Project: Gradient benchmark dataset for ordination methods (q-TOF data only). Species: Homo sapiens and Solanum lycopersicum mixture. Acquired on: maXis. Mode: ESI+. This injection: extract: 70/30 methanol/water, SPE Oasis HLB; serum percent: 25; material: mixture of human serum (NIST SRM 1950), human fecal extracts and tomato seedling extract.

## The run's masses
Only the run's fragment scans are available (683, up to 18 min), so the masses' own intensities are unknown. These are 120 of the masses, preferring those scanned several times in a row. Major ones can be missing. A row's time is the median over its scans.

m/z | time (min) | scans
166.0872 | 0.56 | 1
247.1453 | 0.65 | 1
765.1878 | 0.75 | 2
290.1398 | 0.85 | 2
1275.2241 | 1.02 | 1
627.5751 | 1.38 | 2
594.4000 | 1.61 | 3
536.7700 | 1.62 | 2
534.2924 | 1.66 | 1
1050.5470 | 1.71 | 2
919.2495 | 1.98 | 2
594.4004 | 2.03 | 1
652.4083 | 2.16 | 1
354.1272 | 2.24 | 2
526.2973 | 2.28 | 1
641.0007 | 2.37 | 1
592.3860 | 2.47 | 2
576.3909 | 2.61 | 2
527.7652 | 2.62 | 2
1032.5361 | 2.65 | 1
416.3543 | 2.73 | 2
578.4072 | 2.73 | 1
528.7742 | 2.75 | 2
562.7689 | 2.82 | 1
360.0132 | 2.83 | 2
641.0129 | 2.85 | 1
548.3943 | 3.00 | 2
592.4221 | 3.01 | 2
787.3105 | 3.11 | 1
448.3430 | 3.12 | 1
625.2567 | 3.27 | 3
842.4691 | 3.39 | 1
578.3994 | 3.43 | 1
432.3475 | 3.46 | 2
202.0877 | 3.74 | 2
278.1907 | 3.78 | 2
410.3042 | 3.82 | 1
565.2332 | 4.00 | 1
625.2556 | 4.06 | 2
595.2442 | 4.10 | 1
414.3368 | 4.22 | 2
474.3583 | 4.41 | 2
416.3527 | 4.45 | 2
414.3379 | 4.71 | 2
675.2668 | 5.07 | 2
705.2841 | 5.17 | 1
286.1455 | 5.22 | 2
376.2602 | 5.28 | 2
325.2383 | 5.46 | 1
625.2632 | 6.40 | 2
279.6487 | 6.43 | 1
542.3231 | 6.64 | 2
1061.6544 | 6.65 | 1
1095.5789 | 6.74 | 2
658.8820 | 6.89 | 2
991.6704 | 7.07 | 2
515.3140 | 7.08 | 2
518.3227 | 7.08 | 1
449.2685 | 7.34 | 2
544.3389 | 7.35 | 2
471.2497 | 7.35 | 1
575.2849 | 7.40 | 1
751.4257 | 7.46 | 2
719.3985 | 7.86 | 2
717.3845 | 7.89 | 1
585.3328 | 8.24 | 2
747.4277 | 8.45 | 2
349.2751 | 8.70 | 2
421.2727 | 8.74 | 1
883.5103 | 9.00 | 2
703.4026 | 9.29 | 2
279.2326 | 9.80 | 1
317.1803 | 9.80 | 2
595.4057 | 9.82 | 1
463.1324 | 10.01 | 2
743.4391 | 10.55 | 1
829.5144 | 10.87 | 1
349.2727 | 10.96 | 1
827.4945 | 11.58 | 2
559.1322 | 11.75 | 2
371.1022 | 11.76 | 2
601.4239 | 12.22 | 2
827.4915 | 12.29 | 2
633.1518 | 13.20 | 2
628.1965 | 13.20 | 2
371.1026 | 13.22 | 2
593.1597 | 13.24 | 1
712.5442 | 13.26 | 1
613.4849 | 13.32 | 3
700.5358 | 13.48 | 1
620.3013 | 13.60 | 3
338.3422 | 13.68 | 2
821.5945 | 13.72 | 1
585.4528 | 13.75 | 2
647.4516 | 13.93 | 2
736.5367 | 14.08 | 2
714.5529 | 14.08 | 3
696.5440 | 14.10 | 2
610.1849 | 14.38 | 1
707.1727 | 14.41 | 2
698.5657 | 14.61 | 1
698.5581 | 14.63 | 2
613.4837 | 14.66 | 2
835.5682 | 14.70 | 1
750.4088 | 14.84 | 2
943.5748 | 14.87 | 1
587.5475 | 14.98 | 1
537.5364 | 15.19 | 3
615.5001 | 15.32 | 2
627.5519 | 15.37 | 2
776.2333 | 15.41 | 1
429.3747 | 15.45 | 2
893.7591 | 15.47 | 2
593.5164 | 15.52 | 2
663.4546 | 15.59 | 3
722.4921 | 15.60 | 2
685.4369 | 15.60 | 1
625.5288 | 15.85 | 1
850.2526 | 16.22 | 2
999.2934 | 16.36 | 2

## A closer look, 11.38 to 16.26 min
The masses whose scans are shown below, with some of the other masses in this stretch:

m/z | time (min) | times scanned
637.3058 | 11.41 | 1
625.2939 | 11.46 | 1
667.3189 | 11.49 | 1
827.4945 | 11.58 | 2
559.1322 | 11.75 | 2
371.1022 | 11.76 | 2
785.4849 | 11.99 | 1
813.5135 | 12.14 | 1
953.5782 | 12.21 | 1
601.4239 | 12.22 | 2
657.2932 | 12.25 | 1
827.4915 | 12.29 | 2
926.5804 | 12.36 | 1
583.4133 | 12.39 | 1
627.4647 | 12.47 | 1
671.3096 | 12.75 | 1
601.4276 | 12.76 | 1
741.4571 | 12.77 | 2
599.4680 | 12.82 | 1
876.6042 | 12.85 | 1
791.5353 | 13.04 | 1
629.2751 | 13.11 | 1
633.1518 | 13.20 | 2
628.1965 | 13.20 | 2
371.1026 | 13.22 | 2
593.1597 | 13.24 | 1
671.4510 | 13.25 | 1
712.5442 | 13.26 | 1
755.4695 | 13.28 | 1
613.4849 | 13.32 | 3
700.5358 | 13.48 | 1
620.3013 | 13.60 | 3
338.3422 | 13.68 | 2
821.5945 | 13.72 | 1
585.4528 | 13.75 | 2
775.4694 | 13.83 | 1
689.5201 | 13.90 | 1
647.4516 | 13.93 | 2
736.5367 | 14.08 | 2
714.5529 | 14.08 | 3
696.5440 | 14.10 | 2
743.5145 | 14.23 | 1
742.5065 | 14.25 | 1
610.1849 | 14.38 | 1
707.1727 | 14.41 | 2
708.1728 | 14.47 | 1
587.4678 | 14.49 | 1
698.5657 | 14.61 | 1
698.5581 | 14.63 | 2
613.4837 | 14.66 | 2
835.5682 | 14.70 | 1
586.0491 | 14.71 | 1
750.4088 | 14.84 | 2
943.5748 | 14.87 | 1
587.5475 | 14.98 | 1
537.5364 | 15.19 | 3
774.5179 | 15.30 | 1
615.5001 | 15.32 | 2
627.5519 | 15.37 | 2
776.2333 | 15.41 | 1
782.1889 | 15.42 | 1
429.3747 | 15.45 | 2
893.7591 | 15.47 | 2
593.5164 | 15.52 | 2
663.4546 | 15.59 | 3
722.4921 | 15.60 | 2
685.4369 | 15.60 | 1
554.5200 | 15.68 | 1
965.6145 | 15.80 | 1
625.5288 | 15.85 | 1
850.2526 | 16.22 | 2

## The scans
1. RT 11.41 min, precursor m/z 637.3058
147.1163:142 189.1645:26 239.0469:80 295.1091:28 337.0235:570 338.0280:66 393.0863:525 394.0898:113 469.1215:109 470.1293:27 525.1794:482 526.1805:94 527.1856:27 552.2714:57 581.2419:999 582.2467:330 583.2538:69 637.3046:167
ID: Best ion formula, uncertain: C33H51O8P2+. Confidence 0.58.
Peaks: 147.1163 = C11H15+ | 239.0469 = C11H12O4P+ | 337.0235 = C11H15O8P2+ | 393.0863 = C15H23O8P2+ | 525.1794 = C25H35O8P2+ | 581.2419 = C29H43O8P2+ (loss of C4H8) | 637.3046 = C33H51O8P2+ (precursor)
Chance of each structure for C33H50O8P2 [M+H]+: CC(C)(C)c1ccc(OP2(=O)OCC3(CO2)COP(=O)(Oc2ccc(C(C)(C)C)cc2C(C)(C)C)OC3)c(C(C)(C)C)c1, p=47% | not listed, p=53%

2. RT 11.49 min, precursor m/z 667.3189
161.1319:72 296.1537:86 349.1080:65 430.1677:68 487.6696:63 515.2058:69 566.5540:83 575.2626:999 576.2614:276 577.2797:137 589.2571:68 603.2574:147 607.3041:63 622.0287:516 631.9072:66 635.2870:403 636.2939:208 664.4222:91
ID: Likely formula C38H42N4O7 ([M+H]+, ion C38H43N4O7+). A better scan would help confirm this. Confidence 0.76.
Peaks: 161.1319 = C12H17+ | 515.2058 = C31H31O7+ | 577.2797 = C35H37N4O4+ (loss of C3H6O3) | 603.2574 = C36H35N4O5+ | 635.2870 = C37H39N4O6+ (loss of CH4O) | 636.2939 = C37H40N4O6+•

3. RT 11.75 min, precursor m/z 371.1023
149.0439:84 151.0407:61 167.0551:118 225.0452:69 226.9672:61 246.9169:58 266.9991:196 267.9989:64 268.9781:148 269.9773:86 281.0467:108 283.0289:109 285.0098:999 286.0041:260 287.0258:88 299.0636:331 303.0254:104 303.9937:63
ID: Reads as siloxane background ion. Confidence 0.95.

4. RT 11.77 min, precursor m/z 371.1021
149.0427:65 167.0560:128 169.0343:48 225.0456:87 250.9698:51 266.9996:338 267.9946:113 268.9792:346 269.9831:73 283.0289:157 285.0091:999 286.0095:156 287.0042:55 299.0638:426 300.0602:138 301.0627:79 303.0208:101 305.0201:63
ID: Reads as siloxane background ion. Confidence 0.95.

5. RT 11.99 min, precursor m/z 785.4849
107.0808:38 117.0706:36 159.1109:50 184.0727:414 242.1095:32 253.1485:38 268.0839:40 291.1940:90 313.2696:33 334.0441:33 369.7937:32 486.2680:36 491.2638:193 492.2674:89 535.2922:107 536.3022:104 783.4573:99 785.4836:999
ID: By mass alone: 117.0706 C9H9+, 107.0808 C3H11N2O2+.

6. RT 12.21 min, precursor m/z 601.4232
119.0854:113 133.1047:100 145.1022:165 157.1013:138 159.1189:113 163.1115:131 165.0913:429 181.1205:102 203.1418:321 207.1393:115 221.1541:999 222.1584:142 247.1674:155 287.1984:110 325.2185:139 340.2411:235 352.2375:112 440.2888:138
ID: Best ion formula, uncertain: C40H57O4+. Confidence 0.79.
Peaks: 119.0854 = C9H11+ | 145.1022 = C11H13+ | 157.1013 = C12H13+ | 163.1115 = C11H15O+ | 165.0913 = C10H13O2+ | 203.1418 = C14H19O+ | 207.1393 = C13H19O2+ | 221.1541 = C14H21O2+ | 325.2185 = C22H29O2+ | 340.2411 = C23H32O2+• | 352.2375 = C24H32O2+•

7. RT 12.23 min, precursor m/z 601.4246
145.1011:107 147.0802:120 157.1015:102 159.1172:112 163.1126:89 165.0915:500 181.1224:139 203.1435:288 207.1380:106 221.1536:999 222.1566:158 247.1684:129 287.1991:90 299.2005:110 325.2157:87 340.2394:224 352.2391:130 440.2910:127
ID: Best ion formula, uncertain: C40H57O4+. Confidence 0.79.
Peaks: 145.1011 = C11H13+ | 147.0802 = C10H11O+ | 157.1015 = C12H13+ | 159.1172 = C12H15+ | 163.1126 = C11H15O+ | 165.0915 = C10H13O2+ | 181.1224 = C11H17O2+ | 203.1435 = C14H19O+ | 207.1380 = C13H19O2+ | 221.1536 = C14H21O2+ | 247.1684 = C16H23O2+ | 287.1991 = C19H27O2+ | 299.2005 = C20H27O2+ | 325.2157 = C22H29O2+ | 340.2394 = C23H32O2+• | 352.2391 = C24H32O2+• | 440.2910 = C28H40O4+•

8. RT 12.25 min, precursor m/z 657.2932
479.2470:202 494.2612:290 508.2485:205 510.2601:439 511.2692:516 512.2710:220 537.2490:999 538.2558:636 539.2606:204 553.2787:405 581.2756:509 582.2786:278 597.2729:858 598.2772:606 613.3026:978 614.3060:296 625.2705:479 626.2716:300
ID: Mass differences fit CO2 to 613.3026, C2H4O2 to 597.2729.

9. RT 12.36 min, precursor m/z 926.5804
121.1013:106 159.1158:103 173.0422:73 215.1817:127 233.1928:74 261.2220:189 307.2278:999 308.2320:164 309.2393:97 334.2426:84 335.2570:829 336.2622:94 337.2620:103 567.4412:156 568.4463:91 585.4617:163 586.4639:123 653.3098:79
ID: Probably PI 40:7, C49H81O13P, as [M+NH4]+. Confidence 0.74.
Peaks: 121.1013 = C9H13+ | 261.2220 = C18H29O+ | 307.2278 = C19H31O3+ | 335.2570 = C21H35O3+ | 585.4617 = C34H66O5P+ | 586.4639 = C33H65NO5P+ | 653.3098 = C33H50O11P+

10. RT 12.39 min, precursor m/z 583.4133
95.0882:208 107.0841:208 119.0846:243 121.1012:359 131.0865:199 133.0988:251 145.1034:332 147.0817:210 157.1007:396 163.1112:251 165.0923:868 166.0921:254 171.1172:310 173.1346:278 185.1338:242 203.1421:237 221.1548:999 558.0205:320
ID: Best ion formula, uncertain: C40H55O3+. This spectrum alone may not be enough to confirm it. Confidence 0.67.
Peaks: 119.0846 = C9H11+ | 121.1012 = C9H13+ | 131.0865 = C10H11+ | 157.1007 = C12H13+ | 163.1112 = C11H15O+ | 165.0923 = C10H13O2+ | 171.1172 = C13H15+ | 185.1338 = C14H17+ | 203.1421 = C14H19O+ | 221.1548 = C14H21O2+

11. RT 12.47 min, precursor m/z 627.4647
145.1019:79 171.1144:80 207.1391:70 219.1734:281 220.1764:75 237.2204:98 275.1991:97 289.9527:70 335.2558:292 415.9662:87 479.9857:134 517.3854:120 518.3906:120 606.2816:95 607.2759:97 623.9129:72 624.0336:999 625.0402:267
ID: By mass alone: 145.1019 C11H13+.

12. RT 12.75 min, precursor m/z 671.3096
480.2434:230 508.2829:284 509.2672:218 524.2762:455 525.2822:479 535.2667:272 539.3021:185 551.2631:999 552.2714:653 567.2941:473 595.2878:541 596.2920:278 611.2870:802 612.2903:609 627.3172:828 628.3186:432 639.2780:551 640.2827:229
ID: Mass differences fit CO2 to 627.3172, C2H4O2 to 611.2870.

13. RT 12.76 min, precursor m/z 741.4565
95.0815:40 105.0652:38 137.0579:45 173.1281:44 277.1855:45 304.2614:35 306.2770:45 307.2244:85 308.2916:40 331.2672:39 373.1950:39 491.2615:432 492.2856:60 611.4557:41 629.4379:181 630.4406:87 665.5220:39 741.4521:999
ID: By mass alone: 105.0652 C3H9N2O2+.

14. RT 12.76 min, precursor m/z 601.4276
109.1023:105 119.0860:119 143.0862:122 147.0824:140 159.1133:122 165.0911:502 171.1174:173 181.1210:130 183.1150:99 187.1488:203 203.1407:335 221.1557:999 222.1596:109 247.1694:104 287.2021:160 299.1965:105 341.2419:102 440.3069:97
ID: Best ion formula, uncertain: C40H57O4+. A better scan would help confirm this.

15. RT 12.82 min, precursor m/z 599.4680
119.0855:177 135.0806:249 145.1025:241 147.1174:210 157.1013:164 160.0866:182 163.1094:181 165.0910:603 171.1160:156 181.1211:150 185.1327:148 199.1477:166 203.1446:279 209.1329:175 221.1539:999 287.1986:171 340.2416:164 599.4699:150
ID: Best ion formula, uncertain: C38H63O5+. A better scan would help confirm this. Confidence 0.81.
Peaks: 119.0855 = C9H11+ | 135.0806 = C9H11O+ | 147.1174 = C11H15+ | 157.1013 = C12H13+ | 165.0910 = C10H13O2+ | 171.1160 = C13H15+ | 185.1327 = C14H17+ | 199.1477 = C15H19+ | 203.1446 = C14H19O+ | 209.1329 = C16H17+ | 221.1539 = C14H21O2+ | 340.2416 = C23H32O2+• | 599.4699 = C38H63O5+ (precursor)

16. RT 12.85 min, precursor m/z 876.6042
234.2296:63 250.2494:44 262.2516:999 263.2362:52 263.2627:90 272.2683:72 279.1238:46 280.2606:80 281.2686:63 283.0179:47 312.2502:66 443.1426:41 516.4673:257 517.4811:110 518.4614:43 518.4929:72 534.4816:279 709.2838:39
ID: A weak lead: Hex2Cer 34:2;O3, C46H85NO14, [M+H]+. A better scan would help confirm this. Confidence 0.85.
Peaks: 262.2516 = C18H32N+ | 263.2362 = C18H31O+ | 279.1238 = C15H19O5+ | 517.4811 = C31H65O5+ | 518.4929 = C34H64NO2+

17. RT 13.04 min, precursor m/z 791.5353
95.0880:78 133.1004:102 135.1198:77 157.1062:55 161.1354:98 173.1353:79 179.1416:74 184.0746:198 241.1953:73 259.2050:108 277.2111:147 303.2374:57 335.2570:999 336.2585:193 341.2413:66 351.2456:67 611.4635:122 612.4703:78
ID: Best ion formula, uncertain: C45H75O11+. A better scan would help confirm this. Confidence 0.71.
Peaks: 133.1004 = C10H13+ | 241.1953 = C18H25+ | 259.2050 = C18H27O+ | 335.2570 = C21H35O3+ | 611.4635 = C39H63O5+
Chance of each structure for C45H74O11 [M+H]+: oligomycin A, CCC1C=CC=CCC(C)C(O)C(C)(O)C(=O)C(C)C(O)C(C)C(=O)C(C)C(O)C(C)C=CC(=O)OC2C(C)C(CC1)OC1(CCC(C)C(CC(C)O)O1)C2C, p=14% | not listed, p=86%

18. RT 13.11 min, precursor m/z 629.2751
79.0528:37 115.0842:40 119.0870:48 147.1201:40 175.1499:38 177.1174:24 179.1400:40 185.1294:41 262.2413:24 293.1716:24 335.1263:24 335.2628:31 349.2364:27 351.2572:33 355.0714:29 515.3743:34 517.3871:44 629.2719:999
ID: Best ion formula, uncertain: C36H38N4NaO5+. This ion alone may not settle the call.

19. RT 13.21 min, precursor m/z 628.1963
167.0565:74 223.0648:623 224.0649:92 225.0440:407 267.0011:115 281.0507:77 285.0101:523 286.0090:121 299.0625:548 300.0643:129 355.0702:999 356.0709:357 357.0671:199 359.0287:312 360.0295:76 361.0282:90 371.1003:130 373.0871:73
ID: Reads as siloxane background ion. Confidence 0.95.

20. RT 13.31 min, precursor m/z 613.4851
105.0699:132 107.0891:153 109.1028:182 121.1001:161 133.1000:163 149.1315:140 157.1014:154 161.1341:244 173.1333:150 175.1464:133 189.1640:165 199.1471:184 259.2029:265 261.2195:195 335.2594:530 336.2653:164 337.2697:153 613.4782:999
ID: Likely formula C39H64O5 ([M+H]+, ion C39H65O5+).

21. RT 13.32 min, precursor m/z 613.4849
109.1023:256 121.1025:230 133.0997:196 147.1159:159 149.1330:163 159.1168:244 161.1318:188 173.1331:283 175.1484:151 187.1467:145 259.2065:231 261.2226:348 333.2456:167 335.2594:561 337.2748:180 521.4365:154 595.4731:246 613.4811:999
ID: Likely formula C39H64O5 ([M+H]+, ion C39H65O5+). Confidence 0.92.
Peaks: 109.1023 = C8H13+ | 147.1159 = C11H15+ | 149.1330 = C11H17+ | 159.1168 = C12H15+ | 161.1318 = C12H17+ | 173.1331 = C13H17+ | 175.1484 = C13H19+ | 259.2065 = C18H27O+ | 261.2226 = C18H29O+ | 335.2594 = C21H35O3+ | 337.2748 = C21H37O3+ | 521.4365 = C36H57O2+ (loss of C3H8O3) | 595.4731 = C39H63O4+ (loss of H2O) | 613.4811 = C39H65O5+ (precursor)

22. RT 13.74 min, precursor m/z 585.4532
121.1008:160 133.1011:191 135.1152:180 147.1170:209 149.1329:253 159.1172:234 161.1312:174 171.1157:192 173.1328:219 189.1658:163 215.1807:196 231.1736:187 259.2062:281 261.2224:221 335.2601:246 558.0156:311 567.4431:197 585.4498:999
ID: Best ion formula, uncertain: C37H61O5+. Confidence 0.57.
Peaks: 121.1008 = C9H13+ | 133.1011 = C10H13+ | 147.1170 = C11H15+ | 149.1329 = C11H17+ | 159.1172 = C12H15+ | 173.1328 = C13H17+ | 215.1807 = C16H23+ | 231.1736 = C16H23O+ | 259.2062 = C18H27O+ | 261.2224 = C18H29O+ | 335.2601 = C21H35O3+ | 567.4431 = C37H59O4+ (loss of H2O) | 585.4498 = C37H61O5+ (precursor)

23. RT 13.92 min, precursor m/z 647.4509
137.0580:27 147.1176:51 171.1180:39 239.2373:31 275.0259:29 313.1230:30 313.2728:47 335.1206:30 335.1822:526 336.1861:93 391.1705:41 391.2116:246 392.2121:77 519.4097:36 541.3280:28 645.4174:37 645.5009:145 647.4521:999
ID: Best ion formula, uncertain: C36H64NaO8+. Confidence 0.60.
Peaks: 137.0580 = C6H10NaO2+ | 147.1176 = C11H15+ | 171.1180 = C13H15+ | 239.2373 = C16H31O+ | 313.2728 = C19H37O3+ | 335.1822 = C17H28NaO5+ | 391.1705 = C19H28NaO7+ | 391.2116 = C20H32NaO6+ | 647.4521 = C36H64NaO8+ (precursor)

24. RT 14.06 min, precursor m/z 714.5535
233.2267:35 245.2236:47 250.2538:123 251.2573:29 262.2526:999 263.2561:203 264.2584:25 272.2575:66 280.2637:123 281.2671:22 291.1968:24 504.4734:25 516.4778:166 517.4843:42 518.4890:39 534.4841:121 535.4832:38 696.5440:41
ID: Likely formula C40H75NO9 ([M+H]+, ion C40H76NO9+). Confidence 0.98. Class: Sphingolipids.
Peaks: 250.2538 = C17H32N+ | 262.2526 = C18H32N+ | 272.2575 = C16H34NO2+ | 280.2637 = C18H34NO+ | 516.4778 = C34H62NO2+ | 517.4843 = C31H65O5+ | 696.5440 = C40H74NO8+ (loss of H2O)

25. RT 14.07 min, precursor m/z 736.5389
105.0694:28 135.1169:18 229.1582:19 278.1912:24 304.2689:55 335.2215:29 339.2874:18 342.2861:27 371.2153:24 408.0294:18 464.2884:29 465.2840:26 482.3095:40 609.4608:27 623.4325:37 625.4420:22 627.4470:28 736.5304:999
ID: Appears at about the same time as scan 24, and together they fit one molecule, C40H75NO9, as [M+H]+ there and [M+Na]+ here. That would make the ion C40H75NNaO9+.
Peaks: 105.0694 = C8H9+ | 135.1169 = C10H15+ | 229.1582 = C16H21O+ | 278.1912 = C20H24N+ | 464.2884 = C22H42NO9+ | 465.2840 = C24H42NaO7+ | 736.5304 = C40H75NNaO9+ (precursor)

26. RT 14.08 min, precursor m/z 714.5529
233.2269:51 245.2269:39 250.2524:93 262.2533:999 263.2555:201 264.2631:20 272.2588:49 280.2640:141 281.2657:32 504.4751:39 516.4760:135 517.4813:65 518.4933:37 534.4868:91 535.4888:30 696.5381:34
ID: Likely formula C40H75NO9 ([M+H]+, ion C40H76NO9+). Confidence 0.99. Class: Sphingolipids.
Peaks: 233.2269 = C17H29+ | 250.2524 = C17H32N+ | 262.2533 = C18H32N+ | 272.2588 = C16H34NO2+ | 280.2640 = C18H34NO+ | 516.4760 = C34H62NO2+ | 534.4868 = C34H64NO3+

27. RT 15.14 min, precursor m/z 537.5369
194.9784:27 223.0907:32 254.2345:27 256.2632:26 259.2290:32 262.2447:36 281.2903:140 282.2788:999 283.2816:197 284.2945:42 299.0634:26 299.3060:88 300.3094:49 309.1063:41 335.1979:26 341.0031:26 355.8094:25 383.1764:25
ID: Tentatively N-[2-(hexadecanoylamino)ethyl]hexadecanamide, CCCCCCCCCCCCCCCC(=O)NCCNC(=O)CCCCCCCCCCCCCCC or a related isomer (C34H68N2O2, [M+H]+). Confidence 0.69. Class: Fatty Acyls. A better scan would help confirm this.
Peaks: 282.2788 = C18H36NO+ | 284.2945 = C18H38NO+ | 299.3060 = C18H39N2O+

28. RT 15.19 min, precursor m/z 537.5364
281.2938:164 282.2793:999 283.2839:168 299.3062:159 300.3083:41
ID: Tentatively N-[2-(hexadecanoylamino)ethyl]hexadecanamide, CCCCCCCCCCCCCCCC(=O)NCCNC(=O)CCCCCCCCCCCCCCC or a related isomer (C34H68N2O2, [M+H]+). Confidence 0.51.
Peaks: 281.2938 = C18H37N2+ | 282.2793 = C18H36NO+ | 299.3062 = C18H39N2O+
Chance of each structure for C34H68N2O2 [M+H]+: N-[2-(hexadecanoylamino)ethyl]hexadecanamide, CCCCCCCCCCCCCCCC(=O)NCCNC(=O)CCCCCCCCCCCCCCC, p=50% | not listed, p=50%

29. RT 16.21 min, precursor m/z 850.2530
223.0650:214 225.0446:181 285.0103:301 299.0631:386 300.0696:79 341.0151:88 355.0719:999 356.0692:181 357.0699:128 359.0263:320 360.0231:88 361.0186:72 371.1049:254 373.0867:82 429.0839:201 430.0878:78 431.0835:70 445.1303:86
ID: Reads as siloxane background ion. Confidence 0.95.

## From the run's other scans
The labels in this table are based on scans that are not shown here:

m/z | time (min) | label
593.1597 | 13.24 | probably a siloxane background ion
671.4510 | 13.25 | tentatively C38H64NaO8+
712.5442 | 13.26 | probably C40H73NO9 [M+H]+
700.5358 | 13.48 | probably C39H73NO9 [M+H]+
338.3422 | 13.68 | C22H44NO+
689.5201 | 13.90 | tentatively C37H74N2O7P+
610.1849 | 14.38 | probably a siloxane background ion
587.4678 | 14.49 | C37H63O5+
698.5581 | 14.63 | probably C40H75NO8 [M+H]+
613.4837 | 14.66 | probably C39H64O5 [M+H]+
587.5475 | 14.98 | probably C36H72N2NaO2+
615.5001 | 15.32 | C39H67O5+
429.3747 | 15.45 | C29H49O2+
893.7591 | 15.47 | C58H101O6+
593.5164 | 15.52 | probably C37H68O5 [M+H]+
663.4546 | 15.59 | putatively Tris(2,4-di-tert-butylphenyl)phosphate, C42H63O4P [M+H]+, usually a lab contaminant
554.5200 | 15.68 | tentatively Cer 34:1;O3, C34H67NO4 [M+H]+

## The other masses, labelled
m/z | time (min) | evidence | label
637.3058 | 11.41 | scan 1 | tentatively C33H51O8P2+
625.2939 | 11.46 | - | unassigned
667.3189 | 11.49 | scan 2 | probably C38H42N4O7 [M+H]+
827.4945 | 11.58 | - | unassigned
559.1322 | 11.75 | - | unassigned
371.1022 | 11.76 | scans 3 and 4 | probably a siloxane background ion
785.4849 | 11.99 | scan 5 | unassigned
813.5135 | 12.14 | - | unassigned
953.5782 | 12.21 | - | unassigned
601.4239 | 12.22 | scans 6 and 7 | tentatively C40H57O4+
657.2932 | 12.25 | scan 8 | unassigned
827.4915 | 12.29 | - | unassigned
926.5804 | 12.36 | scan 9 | likely PI 40:7, C49H81O13P [M+NH4]+
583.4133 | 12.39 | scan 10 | tentatively C40H55O3+
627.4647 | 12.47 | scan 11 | unassigned
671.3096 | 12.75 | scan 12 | unassigned
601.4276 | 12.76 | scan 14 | tentatively C40H57O4+
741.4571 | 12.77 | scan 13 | unassigned
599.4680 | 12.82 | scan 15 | tentatively C38H63O5+
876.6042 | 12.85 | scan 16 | tentatively Hex2Cer 34:2;O3, C46H85NO14 [M+H]+
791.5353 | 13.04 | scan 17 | tentatively C45H75O11+
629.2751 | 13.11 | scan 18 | tentatively C36H38N4NaO5+
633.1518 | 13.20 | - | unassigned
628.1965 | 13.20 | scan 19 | probably a siloxane background ion
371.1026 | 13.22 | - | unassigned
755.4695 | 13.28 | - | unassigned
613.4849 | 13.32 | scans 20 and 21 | probably C39H64O5 [M+H]+
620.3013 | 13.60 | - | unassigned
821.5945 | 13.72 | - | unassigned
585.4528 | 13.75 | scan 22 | tentatively C37H61O5+
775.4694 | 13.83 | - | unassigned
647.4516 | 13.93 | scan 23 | tentatively C36H64NaO8+
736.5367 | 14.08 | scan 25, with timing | probably [M+Na]+ of the molecule that gives 714.5529 (C40H75NO9)
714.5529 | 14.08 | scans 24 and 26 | probably C40H75NO9 [M+H]+
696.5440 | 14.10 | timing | probably [M+H-H2O]+ of the molecule that gives 714.5529 (C40H75NO9)
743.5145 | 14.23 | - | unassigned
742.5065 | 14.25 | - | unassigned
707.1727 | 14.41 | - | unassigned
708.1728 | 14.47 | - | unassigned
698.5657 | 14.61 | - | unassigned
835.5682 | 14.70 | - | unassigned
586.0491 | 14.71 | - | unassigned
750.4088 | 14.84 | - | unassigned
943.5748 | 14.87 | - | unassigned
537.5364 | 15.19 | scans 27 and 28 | tentatively N-[2-(hexadecanoylamino)ethyl]hexadecanamide or an isomer, C34H68N2O2 [M+H]+, usually a lab contaminant
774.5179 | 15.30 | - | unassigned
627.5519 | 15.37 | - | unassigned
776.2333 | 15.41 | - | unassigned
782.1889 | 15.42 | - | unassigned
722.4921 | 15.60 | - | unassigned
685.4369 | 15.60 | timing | probably [M+Na]+ of the molecule that gives 663.4546 (putatively Tris(2,4-di-tert-butylphenyl)phosphate), usually a lab contaminant
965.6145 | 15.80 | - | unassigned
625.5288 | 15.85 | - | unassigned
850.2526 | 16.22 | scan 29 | probably a siloxane background ion

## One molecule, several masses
- At 14.08 min, 3 masses probably come from one molecule, C40H75NO9: 714.5529 [M+H]+, 736.5367 [M+Na]+ and 696.5440 [M+H-H2O]+.
- At 15.59 min, 2 masses probably come from one molecule, putatively Tris(2,4-di-tert-butylphenyl)phosphate (C42H63O4P), usually a lab contaminant: 663.4546 [M+H]+ and 685.4369 [M+Na]+.